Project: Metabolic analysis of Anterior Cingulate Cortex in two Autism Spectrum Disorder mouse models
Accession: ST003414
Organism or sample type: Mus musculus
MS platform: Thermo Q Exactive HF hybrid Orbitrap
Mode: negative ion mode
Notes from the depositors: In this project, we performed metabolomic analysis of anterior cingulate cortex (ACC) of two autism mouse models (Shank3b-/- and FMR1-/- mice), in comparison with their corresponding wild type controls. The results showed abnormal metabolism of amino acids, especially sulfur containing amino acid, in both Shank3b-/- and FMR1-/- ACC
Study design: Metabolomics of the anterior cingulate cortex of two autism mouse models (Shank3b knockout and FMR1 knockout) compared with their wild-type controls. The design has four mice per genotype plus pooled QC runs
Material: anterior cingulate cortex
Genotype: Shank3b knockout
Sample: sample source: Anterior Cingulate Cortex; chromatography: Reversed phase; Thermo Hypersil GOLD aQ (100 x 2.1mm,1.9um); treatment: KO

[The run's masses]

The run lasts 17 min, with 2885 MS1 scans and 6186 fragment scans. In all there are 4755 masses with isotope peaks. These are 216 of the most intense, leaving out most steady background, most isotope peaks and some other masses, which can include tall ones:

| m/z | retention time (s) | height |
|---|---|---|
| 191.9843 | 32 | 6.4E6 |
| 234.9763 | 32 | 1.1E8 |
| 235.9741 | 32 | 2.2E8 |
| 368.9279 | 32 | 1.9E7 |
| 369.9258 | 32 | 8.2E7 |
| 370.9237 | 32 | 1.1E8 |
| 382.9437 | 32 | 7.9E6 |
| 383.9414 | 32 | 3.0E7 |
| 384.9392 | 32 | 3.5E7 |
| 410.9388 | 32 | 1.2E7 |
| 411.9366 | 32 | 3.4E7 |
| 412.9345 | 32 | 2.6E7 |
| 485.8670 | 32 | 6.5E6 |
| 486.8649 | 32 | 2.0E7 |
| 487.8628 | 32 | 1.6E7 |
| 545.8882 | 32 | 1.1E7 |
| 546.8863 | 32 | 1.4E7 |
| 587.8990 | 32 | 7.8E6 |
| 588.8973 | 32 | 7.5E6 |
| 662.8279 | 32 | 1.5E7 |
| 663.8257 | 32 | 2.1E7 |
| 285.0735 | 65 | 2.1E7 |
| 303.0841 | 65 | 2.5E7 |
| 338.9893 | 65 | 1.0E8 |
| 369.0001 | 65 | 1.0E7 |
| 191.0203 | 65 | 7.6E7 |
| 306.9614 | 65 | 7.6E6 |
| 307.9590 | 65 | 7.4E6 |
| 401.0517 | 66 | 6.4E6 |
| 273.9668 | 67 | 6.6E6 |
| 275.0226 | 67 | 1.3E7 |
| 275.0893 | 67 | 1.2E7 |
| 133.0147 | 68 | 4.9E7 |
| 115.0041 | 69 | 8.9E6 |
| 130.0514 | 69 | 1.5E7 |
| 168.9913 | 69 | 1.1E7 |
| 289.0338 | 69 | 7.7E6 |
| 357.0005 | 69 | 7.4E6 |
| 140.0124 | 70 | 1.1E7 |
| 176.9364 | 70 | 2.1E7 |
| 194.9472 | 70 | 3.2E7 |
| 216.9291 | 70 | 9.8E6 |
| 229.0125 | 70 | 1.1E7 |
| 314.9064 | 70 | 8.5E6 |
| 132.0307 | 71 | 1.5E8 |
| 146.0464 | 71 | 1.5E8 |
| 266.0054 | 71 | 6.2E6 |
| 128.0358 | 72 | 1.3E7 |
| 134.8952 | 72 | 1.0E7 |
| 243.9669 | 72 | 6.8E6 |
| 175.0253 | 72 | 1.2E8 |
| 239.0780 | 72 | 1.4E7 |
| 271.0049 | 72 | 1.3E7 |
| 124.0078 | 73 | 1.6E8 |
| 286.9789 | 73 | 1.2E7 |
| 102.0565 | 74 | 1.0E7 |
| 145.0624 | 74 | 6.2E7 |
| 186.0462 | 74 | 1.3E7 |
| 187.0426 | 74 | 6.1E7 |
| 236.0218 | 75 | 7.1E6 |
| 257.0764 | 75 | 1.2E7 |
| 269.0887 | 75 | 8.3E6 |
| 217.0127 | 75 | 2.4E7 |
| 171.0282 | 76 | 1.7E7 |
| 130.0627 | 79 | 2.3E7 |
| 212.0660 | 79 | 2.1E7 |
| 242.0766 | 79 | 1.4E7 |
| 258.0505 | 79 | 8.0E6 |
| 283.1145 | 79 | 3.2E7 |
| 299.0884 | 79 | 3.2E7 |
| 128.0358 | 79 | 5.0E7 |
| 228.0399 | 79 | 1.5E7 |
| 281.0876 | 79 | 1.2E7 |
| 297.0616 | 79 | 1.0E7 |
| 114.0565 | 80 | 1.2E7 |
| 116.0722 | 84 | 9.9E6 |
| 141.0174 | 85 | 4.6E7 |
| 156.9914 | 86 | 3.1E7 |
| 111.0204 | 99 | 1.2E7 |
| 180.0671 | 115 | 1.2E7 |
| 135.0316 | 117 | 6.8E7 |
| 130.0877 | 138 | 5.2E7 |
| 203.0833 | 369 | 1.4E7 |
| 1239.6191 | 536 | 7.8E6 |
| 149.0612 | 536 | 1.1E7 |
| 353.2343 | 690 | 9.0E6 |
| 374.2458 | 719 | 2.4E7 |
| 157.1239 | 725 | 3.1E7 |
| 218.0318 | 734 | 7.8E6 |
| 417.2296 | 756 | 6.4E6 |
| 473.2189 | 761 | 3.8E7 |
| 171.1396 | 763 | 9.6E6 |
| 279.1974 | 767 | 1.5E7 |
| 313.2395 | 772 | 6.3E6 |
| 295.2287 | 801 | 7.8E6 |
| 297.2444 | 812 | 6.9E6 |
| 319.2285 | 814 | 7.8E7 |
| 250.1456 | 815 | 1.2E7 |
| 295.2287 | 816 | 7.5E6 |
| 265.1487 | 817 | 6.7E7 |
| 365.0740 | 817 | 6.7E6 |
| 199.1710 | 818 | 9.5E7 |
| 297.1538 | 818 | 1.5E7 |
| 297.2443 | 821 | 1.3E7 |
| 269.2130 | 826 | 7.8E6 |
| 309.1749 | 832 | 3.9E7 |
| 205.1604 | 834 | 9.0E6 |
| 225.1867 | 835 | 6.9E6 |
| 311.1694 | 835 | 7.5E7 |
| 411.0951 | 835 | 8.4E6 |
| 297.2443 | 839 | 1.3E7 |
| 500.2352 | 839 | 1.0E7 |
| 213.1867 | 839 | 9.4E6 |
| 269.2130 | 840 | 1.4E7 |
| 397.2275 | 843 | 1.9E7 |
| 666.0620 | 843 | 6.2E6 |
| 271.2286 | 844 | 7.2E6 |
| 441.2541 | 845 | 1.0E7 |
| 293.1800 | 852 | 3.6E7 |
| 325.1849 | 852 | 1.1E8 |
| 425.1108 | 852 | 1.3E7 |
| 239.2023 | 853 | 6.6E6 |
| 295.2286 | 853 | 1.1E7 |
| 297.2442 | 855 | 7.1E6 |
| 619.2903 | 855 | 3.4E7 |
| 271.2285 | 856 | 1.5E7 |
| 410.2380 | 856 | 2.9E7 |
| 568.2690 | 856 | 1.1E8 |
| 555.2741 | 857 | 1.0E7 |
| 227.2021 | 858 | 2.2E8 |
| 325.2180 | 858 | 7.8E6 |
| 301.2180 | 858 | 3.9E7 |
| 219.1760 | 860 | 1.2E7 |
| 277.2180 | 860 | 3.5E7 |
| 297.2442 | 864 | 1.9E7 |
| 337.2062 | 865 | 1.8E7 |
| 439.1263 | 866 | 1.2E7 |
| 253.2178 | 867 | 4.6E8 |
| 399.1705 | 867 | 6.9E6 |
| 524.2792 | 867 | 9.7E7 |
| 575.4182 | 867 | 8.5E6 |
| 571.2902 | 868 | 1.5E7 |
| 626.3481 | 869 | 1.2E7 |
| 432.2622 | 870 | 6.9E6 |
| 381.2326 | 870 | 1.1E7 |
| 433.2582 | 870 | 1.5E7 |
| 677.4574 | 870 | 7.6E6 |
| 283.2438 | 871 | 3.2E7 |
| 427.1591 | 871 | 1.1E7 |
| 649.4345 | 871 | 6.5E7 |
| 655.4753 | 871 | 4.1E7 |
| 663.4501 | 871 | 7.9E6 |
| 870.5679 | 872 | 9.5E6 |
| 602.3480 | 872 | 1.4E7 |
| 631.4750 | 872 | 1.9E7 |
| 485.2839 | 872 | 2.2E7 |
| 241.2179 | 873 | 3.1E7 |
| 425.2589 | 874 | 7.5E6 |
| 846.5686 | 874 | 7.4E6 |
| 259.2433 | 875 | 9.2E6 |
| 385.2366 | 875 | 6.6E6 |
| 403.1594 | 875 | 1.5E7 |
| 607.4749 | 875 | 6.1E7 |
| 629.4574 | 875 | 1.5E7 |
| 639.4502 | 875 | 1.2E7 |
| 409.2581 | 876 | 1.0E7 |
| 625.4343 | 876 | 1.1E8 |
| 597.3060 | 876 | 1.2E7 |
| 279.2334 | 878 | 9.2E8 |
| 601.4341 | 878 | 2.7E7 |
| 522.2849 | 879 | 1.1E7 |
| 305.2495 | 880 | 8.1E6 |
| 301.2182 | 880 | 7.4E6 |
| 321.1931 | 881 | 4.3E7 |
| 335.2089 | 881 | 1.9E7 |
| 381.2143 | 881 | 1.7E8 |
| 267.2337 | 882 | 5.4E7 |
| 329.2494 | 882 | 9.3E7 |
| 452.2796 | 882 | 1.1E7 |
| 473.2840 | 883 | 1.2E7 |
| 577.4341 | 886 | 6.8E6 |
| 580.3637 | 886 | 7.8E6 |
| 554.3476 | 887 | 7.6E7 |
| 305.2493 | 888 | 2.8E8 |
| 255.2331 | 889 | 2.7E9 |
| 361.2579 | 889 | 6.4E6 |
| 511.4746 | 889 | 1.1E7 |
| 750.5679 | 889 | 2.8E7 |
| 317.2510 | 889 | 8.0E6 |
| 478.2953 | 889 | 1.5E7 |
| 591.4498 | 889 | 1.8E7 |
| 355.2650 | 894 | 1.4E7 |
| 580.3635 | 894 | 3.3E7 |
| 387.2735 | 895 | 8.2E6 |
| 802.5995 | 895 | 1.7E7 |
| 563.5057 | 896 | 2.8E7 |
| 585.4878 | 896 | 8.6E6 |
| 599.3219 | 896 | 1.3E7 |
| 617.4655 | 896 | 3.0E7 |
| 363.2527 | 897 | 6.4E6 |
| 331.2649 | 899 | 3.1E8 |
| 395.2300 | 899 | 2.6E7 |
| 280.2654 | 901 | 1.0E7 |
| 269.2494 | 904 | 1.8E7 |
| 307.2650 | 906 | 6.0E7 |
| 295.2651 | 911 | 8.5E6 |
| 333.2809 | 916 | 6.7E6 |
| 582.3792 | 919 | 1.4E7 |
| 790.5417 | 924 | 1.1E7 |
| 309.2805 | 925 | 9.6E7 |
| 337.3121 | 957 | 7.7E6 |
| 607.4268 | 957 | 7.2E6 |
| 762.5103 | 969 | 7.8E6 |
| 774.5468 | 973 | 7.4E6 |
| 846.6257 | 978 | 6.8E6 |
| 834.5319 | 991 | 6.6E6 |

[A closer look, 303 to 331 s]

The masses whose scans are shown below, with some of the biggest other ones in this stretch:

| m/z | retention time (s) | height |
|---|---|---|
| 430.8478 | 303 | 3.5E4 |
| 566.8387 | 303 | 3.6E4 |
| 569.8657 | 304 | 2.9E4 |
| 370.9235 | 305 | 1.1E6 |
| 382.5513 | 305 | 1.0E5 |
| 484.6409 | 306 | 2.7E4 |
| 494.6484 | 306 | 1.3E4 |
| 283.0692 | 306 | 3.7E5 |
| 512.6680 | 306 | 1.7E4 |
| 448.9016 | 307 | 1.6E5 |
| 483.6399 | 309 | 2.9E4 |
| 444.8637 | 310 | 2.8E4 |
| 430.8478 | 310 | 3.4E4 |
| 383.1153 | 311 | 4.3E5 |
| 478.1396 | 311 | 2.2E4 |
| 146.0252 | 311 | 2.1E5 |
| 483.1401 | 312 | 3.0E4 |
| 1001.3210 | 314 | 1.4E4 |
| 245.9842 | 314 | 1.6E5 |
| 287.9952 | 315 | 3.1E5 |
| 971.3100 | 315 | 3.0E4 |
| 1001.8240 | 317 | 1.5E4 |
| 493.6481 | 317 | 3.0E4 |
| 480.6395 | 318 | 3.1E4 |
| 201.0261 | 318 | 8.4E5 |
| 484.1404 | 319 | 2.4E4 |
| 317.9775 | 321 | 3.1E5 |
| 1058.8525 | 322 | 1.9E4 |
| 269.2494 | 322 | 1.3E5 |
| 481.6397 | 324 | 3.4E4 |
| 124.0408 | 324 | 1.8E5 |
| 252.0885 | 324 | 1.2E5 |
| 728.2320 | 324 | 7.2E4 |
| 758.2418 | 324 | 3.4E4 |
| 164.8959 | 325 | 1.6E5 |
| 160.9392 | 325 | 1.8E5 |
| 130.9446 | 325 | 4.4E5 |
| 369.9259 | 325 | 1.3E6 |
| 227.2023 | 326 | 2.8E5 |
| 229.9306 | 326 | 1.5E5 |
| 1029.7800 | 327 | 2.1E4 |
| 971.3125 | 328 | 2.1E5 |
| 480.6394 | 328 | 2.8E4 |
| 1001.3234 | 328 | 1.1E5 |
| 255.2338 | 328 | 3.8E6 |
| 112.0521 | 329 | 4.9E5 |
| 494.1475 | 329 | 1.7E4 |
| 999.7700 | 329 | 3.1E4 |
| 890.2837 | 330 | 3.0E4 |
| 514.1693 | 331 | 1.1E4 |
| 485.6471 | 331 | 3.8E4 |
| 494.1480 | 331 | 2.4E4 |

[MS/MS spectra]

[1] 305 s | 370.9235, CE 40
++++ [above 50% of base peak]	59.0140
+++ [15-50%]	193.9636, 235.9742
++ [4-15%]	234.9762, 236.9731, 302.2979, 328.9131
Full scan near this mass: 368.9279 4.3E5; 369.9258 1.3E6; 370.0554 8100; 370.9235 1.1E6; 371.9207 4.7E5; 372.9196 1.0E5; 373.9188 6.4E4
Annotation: Reads as inorganic or metal-containing ion.

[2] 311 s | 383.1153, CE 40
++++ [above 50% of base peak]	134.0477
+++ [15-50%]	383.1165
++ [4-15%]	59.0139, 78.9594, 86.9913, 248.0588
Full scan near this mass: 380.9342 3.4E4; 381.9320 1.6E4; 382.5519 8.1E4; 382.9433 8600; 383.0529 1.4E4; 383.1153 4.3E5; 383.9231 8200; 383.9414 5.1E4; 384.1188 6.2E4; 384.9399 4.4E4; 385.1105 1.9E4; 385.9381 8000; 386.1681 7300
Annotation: Best structure, with high confidence: S-adenosylhomocysteine, Nc1ncnc2c1ncn2C1OC(CSCCC(N)C(=O)O)C(O)C1O (C14H20N6O5S, [M-H]-). Class: 5'-deoxyribonucleosides.
Peak assignments:
59.0139 C2H3O2- acetate or sugar cross-ring ion
86.9913 C3H3OS-
134.0477 C5H4N5- deprotonated adenine
383.1165 C14H19N6O5S- precursor
Possible structures for C14H20N6O5S [M-H]- (probability):
S-adenosylhomocysteine, Nc1ncnc2c1ncn2C1OC(CSCCC(N)C(=O)O)C(O)C1O: 0.93
something else: 0.07

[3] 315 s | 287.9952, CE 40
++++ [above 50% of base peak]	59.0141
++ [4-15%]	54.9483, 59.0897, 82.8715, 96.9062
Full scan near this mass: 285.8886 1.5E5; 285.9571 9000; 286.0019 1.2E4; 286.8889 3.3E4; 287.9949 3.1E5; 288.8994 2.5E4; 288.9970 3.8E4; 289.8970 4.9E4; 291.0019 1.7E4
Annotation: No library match. Ranked ion formulas (unconfirmed): C8H8N3O5P2-, score 0.09.

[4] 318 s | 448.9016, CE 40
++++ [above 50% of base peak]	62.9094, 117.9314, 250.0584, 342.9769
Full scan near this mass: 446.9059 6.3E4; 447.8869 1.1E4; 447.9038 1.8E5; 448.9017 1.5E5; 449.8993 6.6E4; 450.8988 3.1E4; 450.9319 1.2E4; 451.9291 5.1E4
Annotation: Reads as inorganic or metal-containing ion.

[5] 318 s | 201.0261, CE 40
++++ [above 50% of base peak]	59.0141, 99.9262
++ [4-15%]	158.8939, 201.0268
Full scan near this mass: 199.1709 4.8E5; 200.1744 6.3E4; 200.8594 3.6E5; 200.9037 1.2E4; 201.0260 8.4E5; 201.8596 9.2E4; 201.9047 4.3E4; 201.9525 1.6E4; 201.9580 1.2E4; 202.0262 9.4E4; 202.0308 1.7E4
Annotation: Reads as inorganic or metal-containing ion. A better scan would help confirm this.

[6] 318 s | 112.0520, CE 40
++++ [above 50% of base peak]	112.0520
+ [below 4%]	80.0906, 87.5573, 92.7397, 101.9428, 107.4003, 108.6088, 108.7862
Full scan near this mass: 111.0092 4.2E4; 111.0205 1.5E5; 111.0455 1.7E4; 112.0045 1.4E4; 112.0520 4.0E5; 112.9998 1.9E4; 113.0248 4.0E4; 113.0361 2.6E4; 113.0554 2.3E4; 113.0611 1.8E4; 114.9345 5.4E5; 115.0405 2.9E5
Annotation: Tentative composition C4H6N3O-. A better scan would help confirm this.

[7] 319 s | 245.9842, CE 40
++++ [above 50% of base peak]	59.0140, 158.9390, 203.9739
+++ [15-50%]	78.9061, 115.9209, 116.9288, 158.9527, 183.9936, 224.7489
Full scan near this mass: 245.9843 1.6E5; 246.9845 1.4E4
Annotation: Reads as inorganic or metal-containing ion.

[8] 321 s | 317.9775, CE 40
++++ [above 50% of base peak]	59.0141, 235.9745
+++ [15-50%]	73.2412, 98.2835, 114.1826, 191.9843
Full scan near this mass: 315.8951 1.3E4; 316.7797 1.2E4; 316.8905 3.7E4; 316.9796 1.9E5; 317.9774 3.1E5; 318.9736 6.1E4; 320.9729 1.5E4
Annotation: Reads as salt cluster ion (C6H11NO8PNaK-). A better scan would help confirm this.

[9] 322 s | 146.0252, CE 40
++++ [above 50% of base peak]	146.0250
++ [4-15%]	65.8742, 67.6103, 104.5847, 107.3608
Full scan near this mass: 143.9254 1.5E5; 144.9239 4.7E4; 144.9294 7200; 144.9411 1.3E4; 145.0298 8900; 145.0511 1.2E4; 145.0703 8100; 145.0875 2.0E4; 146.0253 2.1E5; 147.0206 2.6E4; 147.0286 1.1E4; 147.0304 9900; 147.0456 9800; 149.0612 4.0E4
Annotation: Tentative composition C8H4NO2-. A better scan would help confirm this.

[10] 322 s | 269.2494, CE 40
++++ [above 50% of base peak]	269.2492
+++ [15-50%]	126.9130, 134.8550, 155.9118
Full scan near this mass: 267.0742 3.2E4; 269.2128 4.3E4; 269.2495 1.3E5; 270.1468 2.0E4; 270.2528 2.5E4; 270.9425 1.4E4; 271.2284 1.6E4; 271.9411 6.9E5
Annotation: Ion formula C17H33O2-; adduct and structure open.

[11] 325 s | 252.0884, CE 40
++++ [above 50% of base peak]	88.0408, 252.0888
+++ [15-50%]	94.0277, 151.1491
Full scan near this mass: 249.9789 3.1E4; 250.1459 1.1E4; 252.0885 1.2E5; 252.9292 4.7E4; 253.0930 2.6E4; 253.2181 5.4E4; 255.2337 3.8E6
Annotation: Tentative composition C12H14NO5-.
Peak assignments:
88.0408 C3H6NO2- (C9H8O3 lost)
252.0888 C12H14NO5- precursor
Possible structures for C12H15NO5 [M-H]- (probability):
COCC(=O)NC(Cc1ccc(O)cc1)C(=O)O: 0.24
1-carboxyethyltyrosine, CC(NC(Cc1ccc(O)cc1)C(=O)O)C(=O)O: 0.05
something else: 0.71

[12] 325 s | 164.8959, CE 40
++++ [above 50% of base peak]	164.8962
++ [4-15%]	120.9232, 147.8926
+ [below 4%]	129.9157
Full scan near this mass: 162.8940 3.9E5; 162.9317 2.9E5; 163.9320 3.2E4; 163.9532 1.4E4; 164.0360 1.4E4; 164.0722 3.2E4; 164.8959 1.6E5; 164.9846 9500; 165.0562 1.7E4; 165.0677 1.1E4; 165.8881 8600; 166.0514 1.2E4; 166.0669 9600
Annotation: Reads as inorganic or metal-containing ion. A better scan would help confirm this.

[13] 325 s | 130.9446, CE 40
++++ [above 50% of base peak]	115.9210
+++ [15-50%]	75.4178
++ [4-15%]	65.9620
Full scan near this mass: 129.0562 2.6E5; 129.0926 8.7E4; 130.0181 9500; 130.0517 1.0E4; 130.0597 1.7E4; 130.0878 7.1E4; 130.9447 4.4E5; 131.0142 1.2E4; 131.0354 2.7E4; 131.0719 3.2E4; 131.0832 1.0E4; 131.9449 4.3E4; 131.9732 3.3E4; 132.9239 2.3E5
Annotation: Reads as inorganic or metal-containing ion. A better scan would help confirm this.

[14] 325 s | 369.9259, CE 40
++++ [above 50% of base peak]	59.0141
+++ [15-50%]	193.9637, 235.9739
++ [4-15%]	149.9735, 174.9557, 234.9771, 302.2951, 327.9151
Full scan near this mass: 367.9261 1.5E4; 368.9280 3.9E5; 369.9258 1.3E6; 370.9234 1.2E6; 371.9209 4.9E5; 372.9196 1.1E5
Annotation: Reads as inorganic or metal-containing ion.

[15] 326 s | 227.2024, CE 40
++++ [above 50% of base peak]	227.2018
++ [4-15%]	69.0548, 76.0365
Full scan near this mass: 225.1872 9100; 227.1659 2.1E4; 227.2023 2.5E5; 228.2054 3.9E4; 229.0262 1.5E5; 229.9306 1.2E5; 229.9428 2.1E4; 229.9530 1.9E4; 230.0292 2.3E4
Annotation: Tentative composition C14H27O2-. A better scan would help confirm this.

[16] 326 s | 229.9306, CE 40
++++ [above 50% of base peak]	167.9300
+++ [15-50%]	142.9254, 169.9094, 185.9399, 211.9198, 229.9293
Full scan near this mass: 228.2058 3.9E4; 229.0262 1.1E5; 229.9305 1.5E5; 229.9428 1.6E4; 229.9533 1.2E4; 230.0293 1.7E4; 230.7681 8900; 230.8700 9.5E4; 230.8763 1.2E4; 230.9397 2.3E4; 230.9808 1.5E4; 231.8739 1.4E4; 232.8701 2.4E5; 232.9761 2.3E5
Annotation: Reads as inorganic or metal-containing ion.

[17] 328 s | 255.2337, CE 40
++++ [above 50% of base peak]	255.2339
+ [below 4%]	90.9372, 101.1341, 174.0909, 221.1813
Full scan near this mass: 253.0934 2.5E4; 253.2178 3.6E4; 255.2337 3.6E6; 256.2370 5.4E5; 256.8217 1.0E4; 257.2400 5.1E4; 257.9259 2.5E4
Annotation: Ion formula C16H31O2-; adduct and structure open.

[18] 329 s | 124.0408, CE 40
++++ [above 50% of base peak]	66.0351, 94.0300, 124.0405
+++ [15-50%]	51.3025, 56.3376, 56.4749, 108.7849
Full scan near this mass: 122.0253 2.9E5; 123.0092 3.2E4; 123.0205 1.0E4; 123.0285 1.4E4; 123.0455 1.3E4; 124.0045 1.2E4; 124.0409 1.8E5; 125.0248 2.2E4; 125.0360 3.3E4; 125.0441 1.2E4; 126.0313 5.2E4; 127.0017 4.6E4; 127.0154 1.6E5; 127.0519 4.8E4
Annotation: Likely formula C6H7NO2 ([M-H]-, ion C6H6NO2-). Class: Organooxygen compounds.
Peak assignments:
66.0351 C4H4N- (C2H2O2 lost)
94.0300 C5H4NO- (CH2O lost)
124.0405 C6H6NO2- precursor
Possible structures for C6H7NO2 [M-H]- (probability):
5-(hydroxymethyl)-1H-pyrrole-2-carbaldehyde, O=Cc1ccc(CO)[nH]1: 0.33
4-(hydroxymethyl)-1H-pyrrole-2-carbaldehyde, O=Cc1cc(CO)c[nH]1: 0.11
3-(hydroxymethyl)-1H-pyrrole-2-carbaldehyde, O=Cc1[nH]ccc1CO: 0.03
something else: 0.53

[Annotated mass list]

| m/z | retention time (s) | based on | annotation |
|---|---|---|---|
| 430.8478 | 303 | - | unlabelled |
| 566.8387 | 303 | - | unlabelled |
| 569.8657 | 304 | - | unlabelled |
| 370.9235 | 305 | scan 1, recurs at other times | probably an inorganic or metal-containing ion (perhaps background, or a peak's tail) |
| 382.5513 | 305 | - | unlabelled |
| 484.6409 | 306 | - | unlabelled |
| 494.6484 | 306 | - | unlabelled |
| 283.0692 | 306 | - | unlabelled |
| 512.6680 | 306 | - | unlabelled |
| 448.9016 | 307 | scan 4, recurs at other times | probably an inorganic or metal-containing ion (perhaps background, or a peak's tail) |
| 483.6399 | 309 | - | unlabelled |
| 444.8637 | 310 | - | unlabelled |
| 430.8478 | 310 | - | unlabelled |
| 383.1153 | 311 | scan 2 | S-adenosylhomocysteine, C14H20N6O5S [M-H]- |
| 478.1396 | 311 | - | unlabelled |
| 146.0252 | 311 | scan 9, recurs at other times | tentatively C8H4NO2- (perhaps background, or a peak's tail) |
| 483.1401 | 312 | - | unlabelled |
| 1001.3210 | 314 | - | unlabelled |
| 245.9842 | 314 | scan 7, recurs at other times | probably an inorganic or metal-containing ion (perhaps background, or a peak's tail) |
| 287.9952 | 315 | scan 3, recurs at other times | unlabelled (perhaps background, or a peak's tail) |
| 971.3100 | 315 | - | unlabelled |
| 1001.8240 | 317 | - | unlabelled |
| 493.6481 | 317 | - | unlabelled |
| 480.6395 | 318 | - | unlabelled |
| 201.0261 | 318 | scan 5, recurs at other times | probably an inorganic or metal-containing ion (perhaps background, or a peak's tail) |
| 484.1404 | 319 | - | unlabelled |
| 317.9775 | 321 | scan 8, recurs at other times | probably a salt cluster ion (perhaps background, or a peak's tail) |
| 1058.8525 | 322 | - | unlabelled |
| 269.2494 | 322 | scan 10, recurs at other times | probably C17H33O2- (perhaps background, or a peak's tail) |
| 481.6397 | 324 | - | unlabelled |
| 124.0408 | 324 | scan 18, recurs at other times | probably C6H7NO2 [M-H]- (perhaps background, or a peak's tail) |
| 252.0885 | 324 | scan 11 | tentatively C12H14NO5- |
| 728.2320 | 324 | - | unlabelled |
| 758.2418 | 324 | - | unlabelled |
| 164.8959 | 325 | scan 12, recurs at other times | probably an inorganic or metal-containing ion (perhaps background, or a peak's tail) |
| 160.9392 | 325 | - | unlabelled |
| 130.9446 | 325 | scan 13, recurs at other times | probably an inorganic or metal-containing ion (perhaps background, or a peak's tail) |
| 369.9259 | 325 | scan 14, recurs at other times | probably an inorganic or metal-containing ion (perhaps background, or a peak's tail) |
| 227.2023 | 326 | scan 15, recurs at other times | tentatively C14H27O2- (perhaps background, or a peak's tail) |
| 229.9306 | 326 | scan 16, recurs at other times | probably an inorganic or metal-containing ion (perhaps background, or a peak's tail) |
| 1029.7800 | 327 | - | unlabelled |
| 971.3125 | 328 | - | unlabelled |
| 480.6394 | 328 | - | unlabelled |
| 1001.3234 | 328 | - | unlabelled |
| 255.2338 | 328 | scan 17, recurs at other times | probably C16H31O2- (perhaps background, or a peak's tail) |
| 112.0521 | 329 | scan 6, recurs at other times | tentatively C4H6N3O- (perhaps background, or a peak's tail) |
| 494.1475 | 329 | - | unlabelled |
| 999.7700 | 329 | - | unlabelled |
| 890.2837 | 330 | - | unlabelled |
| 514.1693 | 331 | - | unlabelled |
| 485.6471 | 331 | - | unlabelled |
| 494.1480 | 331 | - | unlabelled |